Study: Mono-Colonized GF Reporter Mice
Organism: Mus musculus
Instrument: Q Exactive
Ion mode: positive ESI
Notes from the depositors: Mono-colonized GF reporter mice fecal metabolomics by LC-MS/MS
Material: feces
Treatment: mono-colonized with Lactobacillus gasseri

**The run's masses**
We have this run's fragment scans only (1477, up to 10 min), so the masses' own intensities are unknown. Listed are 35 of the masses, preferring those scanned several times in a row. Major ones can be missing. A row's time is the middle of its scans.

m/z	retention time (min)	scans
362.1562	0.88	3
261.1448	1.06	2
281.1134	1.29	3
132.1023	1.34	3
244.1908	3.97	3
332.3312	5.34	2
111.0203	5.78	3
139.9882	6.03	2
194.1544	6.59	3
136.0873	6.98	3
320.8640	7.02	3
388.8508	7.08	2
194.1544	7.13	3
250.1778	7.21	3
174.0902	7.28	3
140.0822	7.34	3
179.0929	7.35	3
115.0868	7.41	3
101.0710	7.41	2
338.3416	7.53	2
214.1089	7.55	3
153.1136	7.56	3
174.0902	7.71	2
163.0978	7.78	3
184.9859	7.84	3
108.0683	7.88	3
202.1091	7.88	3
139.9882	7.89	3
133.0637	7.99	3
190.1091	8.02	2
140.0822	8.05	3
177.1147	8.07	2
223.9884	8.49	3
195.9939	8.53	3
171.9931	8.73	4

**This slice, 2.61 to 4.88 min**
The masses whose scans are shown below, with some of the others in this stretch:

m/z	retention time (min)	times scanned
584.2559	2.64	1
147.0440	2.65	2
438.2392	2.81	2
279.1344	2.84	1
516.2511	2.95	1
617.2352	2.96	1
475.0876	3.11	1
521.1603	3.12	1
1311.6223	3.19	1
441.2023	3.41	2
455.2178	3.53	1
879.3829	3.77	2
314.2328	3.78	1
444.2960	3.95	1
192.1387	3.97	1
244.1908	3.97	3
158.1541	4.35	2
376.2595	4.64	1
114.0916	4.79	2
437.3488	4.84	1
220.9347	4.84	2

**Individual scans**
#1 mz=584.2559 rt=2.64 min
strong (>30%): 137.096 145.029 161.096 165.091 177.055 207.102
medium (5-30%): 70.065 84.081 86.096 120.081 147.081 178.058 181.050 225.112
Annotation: Peaks explained: 207.102 C12H15O3+, 177.055 C10H9O3+, 165.091 C10H13O2+, 161.096 C11H13O+. Ion C24H42NO15+, likely [M+NH4]+ of C24H38O15; structure open. (p = 0.95).
Ranked candidates for C24H38O15 [M+NH4]+: CC(=CC=CCC(C)C(O)CC(=O)O)C(=O)OCC1OC(OC2(CO)OC(CO)C(O)C2O)C(O)C(O)C1O: 0.14; none of these: 0.86

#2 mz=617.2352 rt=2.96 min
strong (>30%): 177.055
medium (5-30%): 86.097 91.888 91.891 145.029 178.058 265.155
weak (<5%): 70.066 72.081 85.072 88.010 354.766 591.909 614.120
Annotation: Fragment formulas: 265.155 C14H21N2O3+, 177.055 C10H9O3+, 145.029 C9H5O2+, 86.097 C5H12N+. Ion C30H37N2O12+, likely [M+H]+ of C30H36N2O12; structure open. (p = 0.94).
Ranked candidates for C30H36N2O12 [M+H]+: COc1cc(C=CC(=O)NCCCCNC(=O)C=Cc2ccc(OC3OC(C(=O)O)C(O)C(O)C3O)c(OC)c2)ccc1O (in silico): 0.20; none of these: 0.80

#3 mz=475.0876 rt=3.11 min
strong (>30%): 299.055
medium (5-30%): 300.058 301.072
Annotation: Assigned ions: 301.072 C16H13O6+, 299.055 C16H11O6+. Composition C22H19O12+; not identified further. (p = 0.99)

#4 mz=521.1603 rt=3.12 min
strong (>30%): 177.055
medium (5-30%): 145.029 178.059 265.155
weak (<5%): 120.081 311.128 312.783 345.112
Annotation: Ion C24H29N2O9S+, likely [M+H]+ of C24H28N2O9S; structure open. (p = 0.97). Class: Cinnamic acids and derivatives.
Ranked candidates for C24H28N2O9S [M+H]+: COc1cc(C=CC(=O)NCCCCNC(=O)C=Cc2ccc(OS(=O)(=O)O)c(OC)c2)ccc1O (in silico): 0.14; none of these: 0.86

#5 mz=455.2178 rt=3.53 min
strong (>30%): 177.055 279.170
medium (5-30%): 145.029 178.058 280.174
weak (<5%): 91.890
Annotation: Fragment formulas: 279.170 C15H23N2O3+, 177.055 C10H9O3+, 145.029 C9H5O2+. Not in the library, but it fragments like Diferuloyl putrescine (COc1cc(C=CC(=O)NCCCCNC(=O)C=Cc2ccc(O)c(OC)c2)ccc1O) offset by +14.0157 = +CH2. (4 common, 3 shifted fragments) Formula C25H30N2O6, [M+H]+. Likely change: one more CH2 (methylated form or homolog). Treat the relationship as a lead only.

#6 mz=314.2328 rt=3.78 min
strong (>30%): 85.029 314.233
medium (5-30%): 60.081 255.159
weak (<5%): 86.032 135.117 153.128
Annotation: Fragment formulas: 255.159 C14H23O4+, 153.128 C10H17O+, 135.117 C10H15+, 85.029 C4H5O2+, 60.081 C3H10N+. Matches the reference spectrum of CAR 10:1: C17H32NO4, ion [M]+.

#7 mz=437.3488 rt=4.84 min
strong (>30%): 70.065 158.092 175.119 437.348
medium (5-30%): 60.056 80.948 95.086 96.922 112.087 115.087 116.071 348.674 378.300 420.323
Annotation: Assigned product ions: 175.119 C6H15N4O2+, 158.092 C6H12N3O2+, 112.087 C5H10N3+, 70.065 C4H8N+. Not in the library, but it fragments like FA 17:1 amide of arginine offset by +12.0000 = +C. (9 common, 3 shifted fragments) That gives C24H44N4O3 ([M+H]+). The formula is firmer than the structure.

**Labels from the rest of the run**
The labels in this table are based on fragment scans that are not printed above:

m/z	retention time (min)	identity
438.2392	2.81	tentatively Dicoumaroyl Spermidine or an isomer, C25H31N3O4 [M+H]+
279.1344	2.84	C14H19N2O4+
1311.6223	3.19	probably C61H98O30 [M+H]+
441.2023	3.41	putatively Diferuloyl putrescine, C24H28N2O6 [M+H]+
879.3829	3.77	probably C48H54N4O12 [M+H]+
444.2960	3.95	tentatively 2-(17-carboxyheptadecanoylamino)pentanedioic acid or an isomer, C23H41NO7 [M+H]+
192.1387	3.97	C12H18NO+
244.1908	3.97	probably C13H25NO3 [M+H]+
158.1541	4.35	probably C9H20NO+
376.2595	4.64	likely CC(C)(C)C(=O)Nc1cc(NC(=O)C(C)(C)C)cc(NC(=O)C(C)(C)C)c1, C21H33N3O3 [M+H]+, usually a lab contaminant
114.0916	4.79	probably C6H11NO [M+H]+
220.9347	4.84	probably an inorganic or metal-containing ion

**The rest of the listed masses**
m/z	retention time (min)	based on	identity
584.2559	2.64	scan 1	probably C24H38O15 [M+NH4]+
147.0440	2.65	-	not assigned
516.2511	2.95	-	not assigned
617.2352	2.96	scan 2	probably C30H36N2O12 [M+H]+
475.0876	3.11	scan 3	C22H19O12+
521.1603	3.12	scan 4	probably C24H28N2O9S [M+H]+
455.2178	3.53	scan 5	probably C25H30N2O6 [M+H]+
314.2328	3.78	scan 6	putatively CAR 10:1, C17H32NO4 [M]+
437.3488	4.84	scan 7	probably C24H44N4O3 [M+H]+